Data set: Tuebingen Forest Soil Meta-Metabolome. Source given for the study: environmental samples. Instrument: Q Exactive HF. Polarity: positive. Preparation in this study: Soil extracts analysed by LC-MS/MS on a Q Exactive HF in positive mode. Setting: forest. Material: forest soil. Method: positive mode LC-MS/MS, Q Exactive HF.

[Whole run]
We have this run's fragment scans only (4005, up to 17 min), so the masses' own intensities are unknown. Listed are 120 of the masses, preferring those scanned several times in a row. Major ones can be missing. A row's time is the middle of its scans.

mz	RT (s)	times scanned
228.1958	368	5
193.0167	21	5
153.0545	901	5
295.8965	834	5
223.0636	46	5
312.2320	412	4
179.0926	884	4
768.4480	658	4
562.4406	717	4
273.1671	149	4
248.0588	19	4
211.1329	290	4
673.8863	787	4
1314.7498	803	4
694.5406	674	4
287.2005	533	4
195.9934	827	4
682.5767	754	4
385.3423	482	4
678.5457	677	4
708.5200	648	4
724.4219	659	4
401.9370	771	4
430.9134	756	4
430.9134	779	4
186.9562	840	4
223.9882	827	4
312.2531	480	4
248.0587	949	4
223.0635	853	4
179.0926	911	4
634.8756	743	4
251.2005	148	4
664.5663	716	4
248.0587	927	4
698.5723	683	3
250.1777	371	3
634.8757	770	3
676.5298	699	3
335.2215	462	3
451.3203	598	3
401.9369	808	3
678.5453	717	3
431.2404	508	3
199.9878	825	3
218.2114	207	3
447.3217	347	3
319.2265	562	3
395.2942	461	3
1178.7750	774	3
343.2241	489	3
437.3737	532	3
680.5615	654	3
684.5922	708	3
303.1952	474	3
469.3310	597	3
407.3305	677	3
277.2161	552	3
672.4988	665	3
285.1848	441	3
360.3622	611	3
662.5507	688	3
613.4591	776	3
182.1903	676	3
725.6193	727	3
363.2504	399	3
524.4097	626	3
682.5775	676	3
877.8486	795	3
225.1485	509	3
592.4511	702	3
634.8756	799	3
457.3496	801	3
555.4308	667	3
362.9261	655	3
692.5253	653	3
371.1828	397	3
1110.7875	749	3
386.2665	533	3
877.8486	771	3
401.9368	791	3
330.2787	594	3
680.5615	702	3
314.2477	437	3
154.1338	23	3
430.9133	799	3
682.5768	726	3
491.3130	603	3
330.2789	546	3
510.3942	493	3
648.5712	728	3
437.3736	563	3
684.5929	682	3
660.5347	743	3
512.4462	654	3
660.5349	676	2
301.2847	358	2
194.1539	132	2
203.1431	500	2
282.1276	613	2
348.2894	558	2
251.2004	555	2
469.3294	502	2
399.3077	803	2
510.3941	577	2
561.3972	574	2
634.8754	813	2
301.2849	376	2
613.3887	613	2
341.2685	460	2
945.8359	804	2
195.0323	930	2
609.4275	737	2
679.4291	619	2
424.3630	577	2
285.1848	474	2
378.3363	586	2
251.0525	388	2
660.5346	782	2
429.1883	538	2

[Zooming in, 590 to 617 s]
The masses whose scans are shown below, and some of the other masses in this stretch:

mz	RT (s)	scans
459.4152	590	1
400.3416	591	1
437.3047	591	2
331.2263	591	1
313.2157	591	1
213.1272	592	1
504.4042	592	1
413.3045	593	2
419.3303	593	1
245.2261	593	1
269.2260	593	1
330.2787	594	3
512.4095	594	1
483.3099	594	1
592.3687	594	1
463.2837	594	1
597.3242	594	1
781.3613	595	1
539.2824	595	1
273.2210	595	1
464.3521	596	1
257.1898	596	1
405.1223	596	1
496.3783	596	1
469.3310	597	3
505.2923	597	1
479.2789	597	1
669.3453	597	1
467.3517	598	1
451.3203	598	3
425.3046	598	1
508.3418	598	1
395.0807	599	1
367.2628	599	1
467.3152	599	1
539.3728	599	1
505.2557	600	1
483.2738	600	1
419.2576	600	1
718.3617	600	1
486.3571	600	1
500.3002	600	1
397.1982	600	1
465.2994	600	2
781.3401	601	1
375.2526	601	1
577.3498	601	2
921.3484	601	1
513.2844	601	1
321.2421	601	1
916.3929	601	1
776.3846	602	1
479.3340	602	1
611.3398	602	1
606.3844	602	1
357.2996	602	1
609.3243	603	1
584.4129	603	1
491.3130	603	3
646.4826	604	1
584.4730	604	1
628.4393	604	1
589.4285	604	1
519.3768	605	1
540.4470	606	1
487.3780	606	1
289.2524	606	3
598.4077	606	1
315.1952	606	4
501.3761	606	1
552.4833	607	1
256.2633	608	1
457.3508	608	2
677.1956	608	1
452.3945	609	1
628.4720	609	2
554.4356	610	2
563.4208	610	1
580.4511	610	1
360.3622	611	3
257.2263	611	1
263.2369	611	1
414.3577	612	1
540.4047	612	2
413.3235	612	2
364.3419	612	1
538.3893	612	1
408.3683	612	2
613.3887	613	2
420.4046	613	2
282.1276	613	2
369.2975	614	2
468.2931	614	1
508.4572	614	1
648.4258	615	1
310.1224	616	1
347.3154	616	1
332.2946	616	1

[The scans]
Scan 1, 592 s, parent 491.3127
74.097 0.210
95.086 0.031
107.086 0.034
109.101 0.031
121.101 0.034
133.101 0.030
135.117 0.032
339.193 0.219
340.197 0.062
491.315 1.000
Likely formula C30H44O4 ([M+Na]+, ion C30H44NaO4+). (p = 0.74).
Chance of each structure for C30H44O4 [M+Na]+:
3-oxoglycyrrhetinic acid, CC1(C(=O)O)CCC2(C)CCC3(C)C(=CC(=O)C4C5(C)CCC(=O)C(C)(C)C5CCC43C)C2C1: 0.05
CC(C)C1=C2OC(C)(C)C3CC4C(C)C(O)CC5(CCC6C(C)(C)CCCC67CC45C23O7)C1=O: 0.05
something else: 0.90
Assigned peaks:
491.315 C30H44NaO4+ precursor
339.193 C20H28NaO3+
109.101 C8H13+
107.086 C8H11+
95.086 C7H11+

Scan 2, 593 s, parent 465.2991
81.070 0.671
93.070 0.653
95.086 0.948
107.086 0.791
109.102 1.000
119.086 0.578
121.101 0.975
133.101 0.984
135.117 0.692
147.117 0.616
By mass alone: 147.117 C11H15+, 119.086 C9H11+, 109.102 C8H13+, 107.086 C8H11+, 95.086 C7H11+, 93.070 C7H9+, 81.070 C6H9+.

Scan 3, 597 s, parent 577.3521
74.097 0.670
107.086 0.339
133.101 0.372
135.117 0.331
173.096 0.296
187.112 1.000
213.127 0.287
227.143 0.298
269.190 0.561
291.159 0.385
By mass alone: 107.086 C8H11+.

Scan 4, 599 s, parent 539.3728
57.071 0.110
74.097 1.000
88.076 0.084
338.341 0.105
By mass alone: 88.076 C4H10NO+, 74.097 C4H12N+.

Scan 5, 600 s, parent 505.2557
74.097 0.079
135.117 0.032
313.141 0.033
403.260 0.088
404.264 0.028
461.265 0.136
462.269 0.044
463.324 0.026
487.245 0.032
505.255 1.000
Likely formula C29H38O6 ([M+Na]+, ion C29H38NaO6+).

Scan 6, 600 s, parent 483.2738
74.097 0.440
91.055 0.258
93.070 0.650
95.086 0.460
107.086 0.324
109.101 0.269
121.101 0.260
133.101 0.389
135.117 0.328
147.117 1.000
Elutes with scan 5, and the two masses fit one molecule, C29H38O6, as [M+Na]+ there and [M+H]+ here. So this ion is probably C29H39O6+.
Assigned peaks:
147.117 C11H15+
109.101 C8H13+
107.086 C8H11+
95.086 C7H11+
93.070 C7H9+
91.055 C7H7+

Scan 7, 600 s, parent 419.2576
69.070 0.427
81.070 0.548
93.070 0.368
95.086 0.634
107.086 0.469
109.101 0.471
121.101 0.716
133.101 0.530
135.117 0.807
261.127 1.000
By mass alone: 109.101 C8H13+, 107.086 C8H11+, 95.086 C7H11+, 93.070 C7H9+, 81.070 C6H9+.

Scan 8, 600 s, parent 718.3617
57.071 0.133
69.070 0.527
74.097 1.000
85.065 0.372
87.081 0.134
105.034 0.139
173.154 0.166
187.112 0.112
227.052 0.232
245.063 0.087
By mass alone: 173.154 C10H21O2+, 87.081 C5H11O+, 85.065 C5H9O+.

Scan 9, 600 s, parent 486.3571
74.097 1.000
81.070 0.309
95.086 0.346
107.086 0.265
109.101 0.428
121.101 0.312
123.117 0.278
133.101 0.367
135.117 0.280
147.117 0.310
Appears at about the same time as scan 1, and the two masses fit one molecule, C30H44O4, as [M+Na]+ there and [M+NH4]+ here. So this ion is probably C30H48NO4+.
Assigned peaks:
147.117 C11H15+
123.117 C9H15+
109.101 C8H13+
107.086 C8H11+
95.086 C7H11+
81.070 C6H9+

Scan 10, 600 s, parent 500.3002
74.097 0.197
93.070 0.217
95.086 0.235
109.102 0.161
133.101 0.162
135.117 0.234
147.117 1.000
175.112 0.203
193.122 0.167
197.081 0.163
Appears at about the same time as scan 5, and together they fit one molecule, C29H38O6, as [M+Na]+ there and [M+NH4]+ here. That would make the ion C29H42NO6+.
Assigned peaks:
197.081 C10H13O4+
193.122 C12H17O2+
175.112 C12H15O+
147.117 C11H15+
109.102 C8H13+
95.086 C7H11+
93.070 C7H9+
74.097 C4H12N+

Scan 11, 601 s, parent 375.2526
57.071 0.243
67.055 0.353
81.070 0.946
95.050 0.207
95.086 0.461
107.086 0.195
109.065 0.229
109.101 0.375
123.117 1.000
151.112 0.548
Composition C23H35O4+; not identified further. (p = 0.98).
Assigned peaks:
151.112 C10H15O+
123.117 C9H15+
109.101 C8H13+
109.065 C7H9O+
107.086 C8H11+
95.086 C7H11+
95.050 C6H7O+
81.070 C6H9+
67.055 C5H7+
57.071 C4H9+

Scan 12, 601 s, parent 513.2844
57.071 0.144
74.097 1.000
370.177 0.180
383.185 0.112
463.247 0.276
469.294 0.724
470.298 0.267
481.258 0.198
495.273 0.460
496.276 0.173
Ion formula probably C30H41O7+.

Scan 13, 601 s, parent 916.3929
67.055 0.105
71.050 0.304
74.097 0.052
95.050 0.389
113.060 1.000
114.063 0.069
By mass alone: 113.060 C6H9O2+, 95.050 C6H7O+.

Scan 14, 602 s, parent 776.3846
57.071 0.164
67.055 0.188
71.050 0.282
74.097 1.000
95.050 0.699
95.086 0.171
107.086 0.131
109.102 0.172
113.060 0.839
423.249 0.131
By mass alone: 113.060 C6H9O2+, 109.102 C8H13+, 107.086 C8H11+, 95.086 C7H11+, 95.050 C6H7O+, 74.097 C4H12N+.

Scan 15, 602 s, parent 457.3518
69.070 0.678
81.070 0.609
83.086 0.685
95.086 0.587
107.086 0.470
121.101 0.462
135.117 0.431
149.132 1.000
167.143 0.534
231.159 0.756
Ion formula probably C26H49O6+. (p = 0.81).
Assigned peaks:
231.159 C12H23O4+
167.143 C11H19O+
149.132 C11H17+
107.086 C8H11+
95.086 C7H11+
83.086 C6H11+
81.070 C6H9+
69.070 C5H9+

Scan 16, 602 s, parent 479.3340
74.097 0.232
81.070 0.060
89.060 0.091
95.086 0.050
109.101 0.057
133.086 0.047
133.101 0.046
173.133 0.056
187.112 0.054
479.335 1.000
Ion formula probably C26H48NaO6+. Another ion of the same compound would help confirm this. (p = 0.79).
Assigned peaks:
479.335 C26H48NaO6+ precursor
187.112 C13H15O+
173.133 C13H17+
109.101 C8H13+
95.086 C7H11+
81.070 C6H9+

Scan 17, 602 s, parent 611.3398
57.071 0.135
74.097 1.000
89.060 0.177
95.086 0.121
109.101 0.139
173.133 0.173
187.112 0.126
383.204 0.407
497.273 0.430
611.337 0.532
By mass alone: 173.133 C13H17+, 109.101 C8H13+, 95.086 C7H11+, 89.060 C4H9O2+, 74.097 C4H12N+.

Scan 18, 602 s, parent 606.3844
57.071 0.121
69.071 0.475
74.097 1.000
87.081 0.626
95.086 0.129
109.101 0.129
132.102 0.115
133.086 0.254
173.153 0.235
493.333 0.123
Composition C30H56NO11+; not identified further. (p = 0.96). Likely class: Peptidomimetics.
Assigned peaks:
173.153 C10H21O2+
109.101 C8H13+
95.086 C7H11+
87.081 C5H11O+
69.071 C5H9+
57.071 C4H9+

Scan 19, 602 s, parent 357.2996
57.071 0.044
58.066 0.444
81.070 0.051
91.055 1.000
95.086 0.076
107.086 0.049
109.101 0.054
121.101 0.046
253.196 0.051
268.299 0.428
Ion formula probably C21H41O4+. Another ion of the same compound would help confirm this. (p = 0.82).
Assigned peaks:
109.101 C8H13+
107.086 C8H11+
95.086 C7H11+
91.055 C7H7+
81.070 C6H9+
57.071 C4H9+

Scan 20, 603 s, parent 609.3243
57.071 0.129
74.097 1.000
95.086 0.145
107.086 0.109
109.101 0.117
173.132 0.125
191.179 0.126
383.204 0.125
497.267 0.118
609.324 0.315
By mass alone: 173.132 C13H17+, 109.101 C8H13+, 107.086 C8H11+, 95.086 C7H11+, 74.097 C4H12N+.

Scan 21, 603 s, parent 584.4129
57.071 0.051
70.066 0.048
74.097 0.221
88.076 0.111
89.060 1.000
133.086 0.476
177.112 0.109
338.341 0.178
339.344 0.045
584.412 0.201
Ranked ion formulas (unconfirmed): C30H59NNaO8+ 0.22. By mass alone: 89.060 C4H9O2+, 88.076 C4H10NO+, 74.097 C4H12N+.

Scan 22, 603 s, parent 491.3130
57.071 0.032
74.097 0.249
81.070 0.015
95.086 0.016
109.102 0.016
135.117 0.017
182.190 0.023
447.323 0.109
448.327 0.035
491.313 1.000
Likely formula C30H44O4 ([M+Na]+, ion C30H44NaO4+).

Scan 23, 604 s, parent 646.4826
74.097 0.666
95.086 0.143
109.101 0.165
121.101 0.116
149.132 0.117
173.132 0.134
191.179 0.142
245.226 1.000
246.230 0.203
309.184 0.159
Ion formula probably C42H64NO4+. This scan alone may not settle the call. (p = 0.90).
Assigned peaks:
309.184 C21H25O2+
245.226 C18H29+
191.179 C14H23+
173.132 C13H17+
149.132 C11H17+
109.101 C8H13+
95.086 C7H11+

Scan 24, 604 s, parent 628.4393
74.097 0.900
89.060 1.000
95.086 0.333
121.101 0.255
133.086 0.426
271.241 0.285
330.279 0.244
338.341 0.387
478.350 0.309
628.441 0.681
By mass alone: 95.086 C7H11+, 89.060 C4H9O2+.

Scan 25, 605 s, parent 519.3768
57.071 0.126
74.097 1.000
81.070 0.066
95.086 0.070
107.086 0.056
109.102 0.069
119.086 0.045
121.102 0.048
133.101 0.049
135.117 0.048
Likely formula C30H47NO5 ([M+NH4]+, ion C30H51N2O5+). (p = 0.77).
Assigned peaks:
119.086 C9H11+
109.102 C8H13+
107.086 C8H11+
95.086 C7H11+
81.070 C6H9+
74.097 C4H12N+
57.071 C4H9+

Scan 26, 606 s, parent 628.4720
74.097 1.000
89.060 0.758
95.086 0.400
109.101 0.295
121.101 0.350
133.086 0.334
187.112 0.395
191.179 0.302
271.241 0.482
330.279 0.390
Ion formula probably C42H62NO3+. Another ion of the same compound would help confirm this. (p = 0.79).
Assigned peaks:
330.279 C22H36NO+
271.241 C20H31+
191.179 C14H23+
187.112 C13H15O+
109.101 C8H13+
95.086 C7H11+
74.097 C4H12N+

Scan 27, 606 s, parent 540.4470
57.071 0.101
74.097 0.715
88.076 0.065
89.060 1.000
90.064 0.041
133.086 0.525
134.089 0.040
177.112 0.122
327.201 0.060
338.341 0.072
Composition C28H62NO8+; not identified further. (p = 0.94). Likely class: Organooxygen compounds.
Assigned peaks:
327.201 C14H31O8+
57.071 C4H9+

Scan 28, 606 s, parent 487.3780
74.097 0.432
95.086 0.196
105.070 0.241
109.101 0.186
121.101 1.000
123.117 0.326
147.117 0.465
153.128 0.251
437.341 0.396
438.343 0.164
Composition C31H51O4+; not identified further. (p = 1.00).
Assigned peaks:
437.341 C30H45O2+
153.128 C10H17O+
147.117 C11H15+
123.117 C9H15+
109.101 C8H13+
105.070 C8H9+
95.086 C7H11+

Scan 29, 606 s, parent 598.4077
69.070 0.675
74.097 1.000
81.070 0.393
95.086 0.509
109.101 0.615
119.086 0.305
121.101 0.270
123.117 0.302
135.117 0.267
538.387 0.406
Mass differences fit C2H4O2 to 538.387. By mass alone: 123.117 C9H15+, 119.086 C9H11+, 109.101 C8H13+, 95.086 C7H11+, 81.070 C6H9+.

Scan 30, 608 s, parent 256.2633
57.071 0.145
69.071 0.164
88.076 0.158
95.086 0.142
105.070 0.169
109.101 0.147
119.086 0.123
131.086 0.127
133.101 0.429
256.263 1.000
Composition C16H34NO+; not identified further. Possibly formed in the source.

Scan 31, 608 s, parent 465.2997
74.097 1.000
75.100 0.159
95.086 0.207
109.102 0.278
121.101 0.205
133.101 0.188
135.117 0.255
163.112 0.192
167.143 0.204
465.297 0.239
By mass alone: 167.143 C11H19O+, 163.112 C11H15O+, 109.102 C8H13+, 95.086 C7H11+.

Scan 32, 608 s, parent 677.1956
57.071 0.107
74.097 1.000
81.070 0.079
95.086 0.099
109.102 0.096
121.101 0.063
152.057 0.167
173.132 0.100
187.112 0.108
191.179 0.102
By mass alone: 173.132 C13H17+, 109.102 C8H13+, 95.086 C7H11+, 81.070 C6H9+.

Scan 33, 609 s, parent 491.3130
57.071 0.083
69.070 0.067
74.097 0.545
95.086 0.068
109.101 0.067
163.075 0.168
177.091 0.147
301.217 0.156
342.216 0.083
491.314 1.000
Likely formula C30H44O4 ([M+Na]+, ion C30H44NaO4+). This scan alone may not settle the call. (p = 0.72).
Assigned peaks:
491.314 C30H44NaO4+ precursor
301.217 C20H29O2+
177.091 C11H13O2+
163.075 C10H11O2+
109.101 C8H13+
95.086 C7H11+
69.070 C5H9+
57.071 C4H9+

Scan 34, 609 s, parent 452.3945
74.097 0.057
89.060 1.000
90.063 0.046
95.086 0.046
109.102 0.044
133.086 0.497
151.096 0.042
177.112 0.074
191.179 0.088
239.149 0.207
[M+NH4]+ of C24H50O6; a weak lead is CCCCCCCCCCCCCCOCCOCCOCCOCCOCCO or something close to it. (p = 0.51). Likely class: Organooxygen compounds.
Assigned peaks:
239.149 C10H23O6+
191.179 C14H23+
151.096 C6H15O4+
109.102 C8H13+
95.086 C7H11+

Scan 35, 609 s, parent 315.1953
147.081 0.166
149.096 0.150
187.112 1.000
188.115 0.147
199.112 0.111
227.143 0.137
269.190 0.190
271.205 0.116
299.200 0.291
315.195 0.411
Tentative: 1,4a-dimethyl-9-oxo-7-propan-2-yl-3,4,10,10a-tetrahydro-2H-phenanthrene-1-carboxylic acid (C20H26O3, [M+H]+), CC(C)c1ccc2c(c1)C(=O)CC1C(C)(C(=O)O)CCCC21C, or a close isomer. (Lipids and lipid-like molecules > Prenol lipids).
Assigned peaks:
315.195 C20H27O3+ precursor
271.205 C19H27O+ loss of CO2
269.190 C19H25O+ loss of CH2O2
227.143 C16H19O+ loss of C4H8O2
199.112 C14H15O+
187.112 C13H15O+
149.096 C10H13O+
147.081 C10H11O+

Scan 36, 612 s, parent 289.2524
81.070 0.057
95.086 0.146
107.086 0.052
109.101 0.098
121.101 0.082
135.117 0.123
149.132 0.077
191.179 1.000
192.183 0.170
Composition C20H33O+; not identified further. (p = 1.00).
Assigned peaks:
191.179 C14H23+ loss of C6H10O
149.132 C11H17+
109.101 C8H13+
107.086 C8H11+
95.086 C7H11+
81.070 C6H9+

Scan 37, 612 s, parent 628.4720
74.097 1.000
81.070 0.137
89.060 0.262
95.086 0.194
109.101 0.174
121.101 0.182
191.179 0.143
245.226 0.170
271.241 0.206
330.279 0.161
Ion formula probably C42H62NO3+. Another ion of the same compound would help confirm this. (p = 0.86).
Assigned peaks:
330.279 C22H36NO+
245.226 C18H29+
191.179 C14H23+
109.101 C8H13+
95.086 C7H11+
81.070 C6H9+
74.097 C4H12N+

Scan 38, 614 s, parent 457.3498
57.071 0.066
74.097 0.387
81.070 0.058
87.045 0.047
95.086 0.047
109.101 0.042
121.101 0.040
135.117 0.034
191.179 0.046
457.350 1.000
Elutes with scan 34, and together they fit one molecule, C24H50O6, as [M+NH4]+ there and [M+Na]+ here. So this ion is probably C24H50NaO6+.

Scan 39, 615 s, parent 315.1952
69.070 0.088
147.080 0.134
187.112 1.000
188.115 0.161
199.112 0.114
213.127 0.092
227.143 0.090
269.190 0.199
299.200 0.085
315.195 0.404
Formula C20H26O3, ion [M+H]+. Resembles 1,4a-dimethyl-9-oxo-7-propan-2-yl-3,4,10,10a-tetrahydro-2H-phenanthrene-1-carboxylic acid (CC(C)c1ccc2c(c1)C(=O)CC1C(C)(C(=O)O)CCCC21C) but not peak for peak; possibly an isomer. Belongs to Lipids and lipid-like molecules / Prenol lipids.
Assigned peaks:
315.195 C20H27O3+ precursor
269.190 C19H25O+ loss of CH2O2
227.143 C16H19O+ loss of C4H8O2
213.127 C15H17O+
199.112 C14H15O+
187.112 C13H15O+
147.080 C10H11O+
69.070 C5H9+

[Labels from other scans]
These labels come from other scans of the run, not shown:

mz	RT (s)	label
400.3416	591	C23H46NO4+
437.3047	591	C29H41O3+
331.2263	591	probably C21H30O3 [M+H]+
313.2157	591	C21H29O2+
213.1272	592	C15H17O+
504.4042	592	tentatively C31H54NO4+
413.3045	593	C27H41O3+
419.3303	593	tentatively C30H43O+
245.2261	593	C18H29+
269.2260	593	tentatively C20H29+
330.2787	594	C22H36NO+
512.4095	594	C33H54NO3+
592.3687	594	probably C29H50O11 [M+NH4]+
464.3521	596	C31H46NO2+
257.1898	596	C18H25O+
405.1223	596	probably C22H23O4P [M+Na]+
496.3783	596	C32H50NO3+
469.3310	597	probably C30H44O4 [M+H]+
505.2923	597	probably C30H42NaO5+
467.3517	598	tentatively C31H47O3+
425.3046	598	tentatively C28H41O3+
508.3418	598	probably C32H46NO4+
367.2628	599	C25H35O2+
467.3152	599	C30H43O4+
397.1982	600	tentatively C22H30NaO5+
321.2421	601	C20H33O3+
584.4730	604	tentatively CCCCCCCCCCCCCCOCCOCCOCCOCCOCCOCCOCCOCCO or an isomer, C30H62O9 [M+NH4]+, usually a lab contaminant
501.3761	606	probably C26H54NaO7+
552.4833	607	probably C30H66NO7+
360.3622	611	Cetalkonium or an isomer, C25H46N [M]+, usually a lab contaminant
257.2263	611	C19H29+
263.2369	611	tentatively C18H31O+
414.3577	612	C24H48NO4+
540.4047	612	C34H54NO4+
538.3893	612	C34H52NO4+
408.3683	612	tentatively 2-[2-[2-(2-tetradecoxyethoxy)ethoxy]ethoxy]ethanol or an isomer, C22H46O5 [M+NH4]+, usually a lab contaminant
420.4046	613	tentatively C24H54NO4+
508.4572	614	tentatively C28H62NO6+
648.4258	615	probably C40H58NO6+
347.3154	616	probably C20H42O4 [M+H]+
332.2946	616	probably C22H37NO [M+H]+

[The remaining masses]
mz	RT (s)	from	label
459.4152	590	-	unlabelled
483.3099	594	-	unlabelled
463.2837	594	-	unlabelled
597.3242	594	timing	probably [M+Na]+ of the molecule that gives 592.3687 (C29H50O11)
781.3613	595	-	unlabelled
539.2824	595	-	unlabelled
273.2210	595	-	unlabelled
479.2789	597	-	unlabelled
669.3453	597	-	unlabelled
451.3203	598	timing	probably [M+H-H2O]+ of the molecule that gives 491.3130 (C30H44O4)
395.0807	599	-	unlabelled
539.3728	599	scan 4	unlabelled
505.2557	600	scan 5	probably C29H38O6 [M+Na]+
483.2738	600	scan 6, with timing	probably [M+H]+ of the molecule that gives 505.2557 (C29H38O6)
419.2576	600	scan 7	unlabelled
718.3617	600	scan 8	unlabelled
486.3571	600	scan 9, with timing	probably [M+NH4]+ of the molecule that gives 491.3130 (C30H44O4)
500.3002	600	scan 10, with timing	probably [M+NH4]+ of the molecule that gives 505.2557 (C29H38O6)
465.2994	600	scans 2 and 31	unlabelled
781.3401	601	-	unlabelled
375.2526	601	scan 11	C23H35O4+
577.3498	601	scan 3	unlabelled
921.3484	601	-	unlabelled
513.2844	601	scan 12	tentatively C30H41O7+
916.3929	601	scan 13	unlabelled
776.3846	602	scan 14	unlabelled
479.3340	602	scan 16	tentatively C26H48NaO6+
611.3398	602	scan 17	unlabelled
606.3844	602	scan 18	C30H56NO11+
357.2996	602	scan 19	tentatively C21H41O4+
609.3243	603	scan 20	unlabelled
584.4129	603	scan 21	unlabelled
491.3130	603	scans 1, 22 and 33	probably C30H44O4 [M+Na]+
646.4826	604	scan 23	tentatively C42H64NO4+
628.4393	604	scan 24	unlabelled
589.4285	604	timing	probably [M+Na]+ of the molecule that gives 584.4730 (tentatively CCCCCCCCCCCCCCOCCOCCOCCOCCOCCOCCOCCOCCO or an isomer), usually a lab contaminant
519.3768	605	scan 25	probably C30H47NO5 [M+NH4]+
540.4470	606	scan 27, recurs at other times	C28H62NO8+ (perhaps background, or a peak's tail)
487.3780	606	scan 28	C31H51O4+
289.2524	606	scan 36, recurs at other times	C20H33O+ (perhaps background, or a peak's tail)
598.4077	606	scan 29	unlabelled
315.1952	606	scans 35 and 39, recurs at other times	tentatively 1,4a-dimethyl-9-oxo-7-propan-2-yl-3,4,10,10a-tetrahydro-2H-phenanthrene-1-carboxylic acid or an isomer, C20H26O3 [M+H]+ (perhaps background, or a peak's tail)
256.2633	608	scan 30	probably C16H34NO+
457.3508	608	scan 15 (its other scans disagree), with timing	tentatively C26H49O6+, though it may just be [M+Na]+ of the molecule that gives 452.3945 (tentatively CCCCCCCCCCCCCCOCCOCCOCCOCCOCCO or an isomer), usually a lab contaminant
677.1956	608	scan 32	unlabelled
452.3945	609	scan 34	tentatively CCCCCCCCCCCCCCOCCOCCOCCOCCOCCO or an isomer, C24H50O6 [M+NH4]+, usually a lab contaminant
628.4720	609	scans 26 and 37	tentatively C42H62NO3+
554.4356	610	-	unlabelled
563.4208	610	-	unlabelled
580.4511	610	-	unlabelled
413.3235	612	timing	probably [M+Na]+ of the molecule that gives 408.3683 (C22H46O5), usually a lab contaminant
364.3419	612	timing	probably [M+NH4]+ of the molecule that gives 347.3154 (C20H42O4)
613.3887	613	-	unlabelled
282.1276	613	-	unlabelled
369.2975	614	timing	probably [M+Na]+ of the molecule that gives 347.3154 (C20H42O4)
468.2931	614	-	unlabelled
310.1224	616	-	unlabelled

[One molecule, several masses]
- At 594 s, 2 masses probably come from one molecule, C29H50O11: 592.3687 [M+NH4]+ and 597.3242 [M+Na]+.
- At 600 s, 3 masses probably come from one molecule, C29H38O6: 505.2557 [M+Na]+, 483.2738 [M+H]+ and 500.3002 [M+NH4]+.
- At 603 s, 3 masses probably come from one molecule, C30H44O4: 491.3130 [M+Na]+, 486.3571 [M+NH4]+ and 451.3203 [M+H-H2O]+.
- At 604 s, 2 masses probably come from one molecule, tentatively CCCCCCCCCCCCCCOCCOCCOCCOCCOCCOCCOCCOCCO or an isomer (C30H62O9), usually a lab contaminant: 584.4730 [M+NH4]+ and 589.4285 [M+Na]+.
- At 612 s, 2 masses probably come from one molecule, tentatively 2-[2-[2-(2-tetradecoxyethoxy)ethoxy]ethoxy]ethanol or an isomer (C22H46O5), usually a lab contaminant: 408.3683 [M+NH4]+ and 413.3235 [M+Na]+.
- At 616 s, 3 masses probably come from one molecule, C20H42O4: 347.3154 [M+H]+, 369.2975 [M+Na]+ and 364.3419 [M+NH4]+.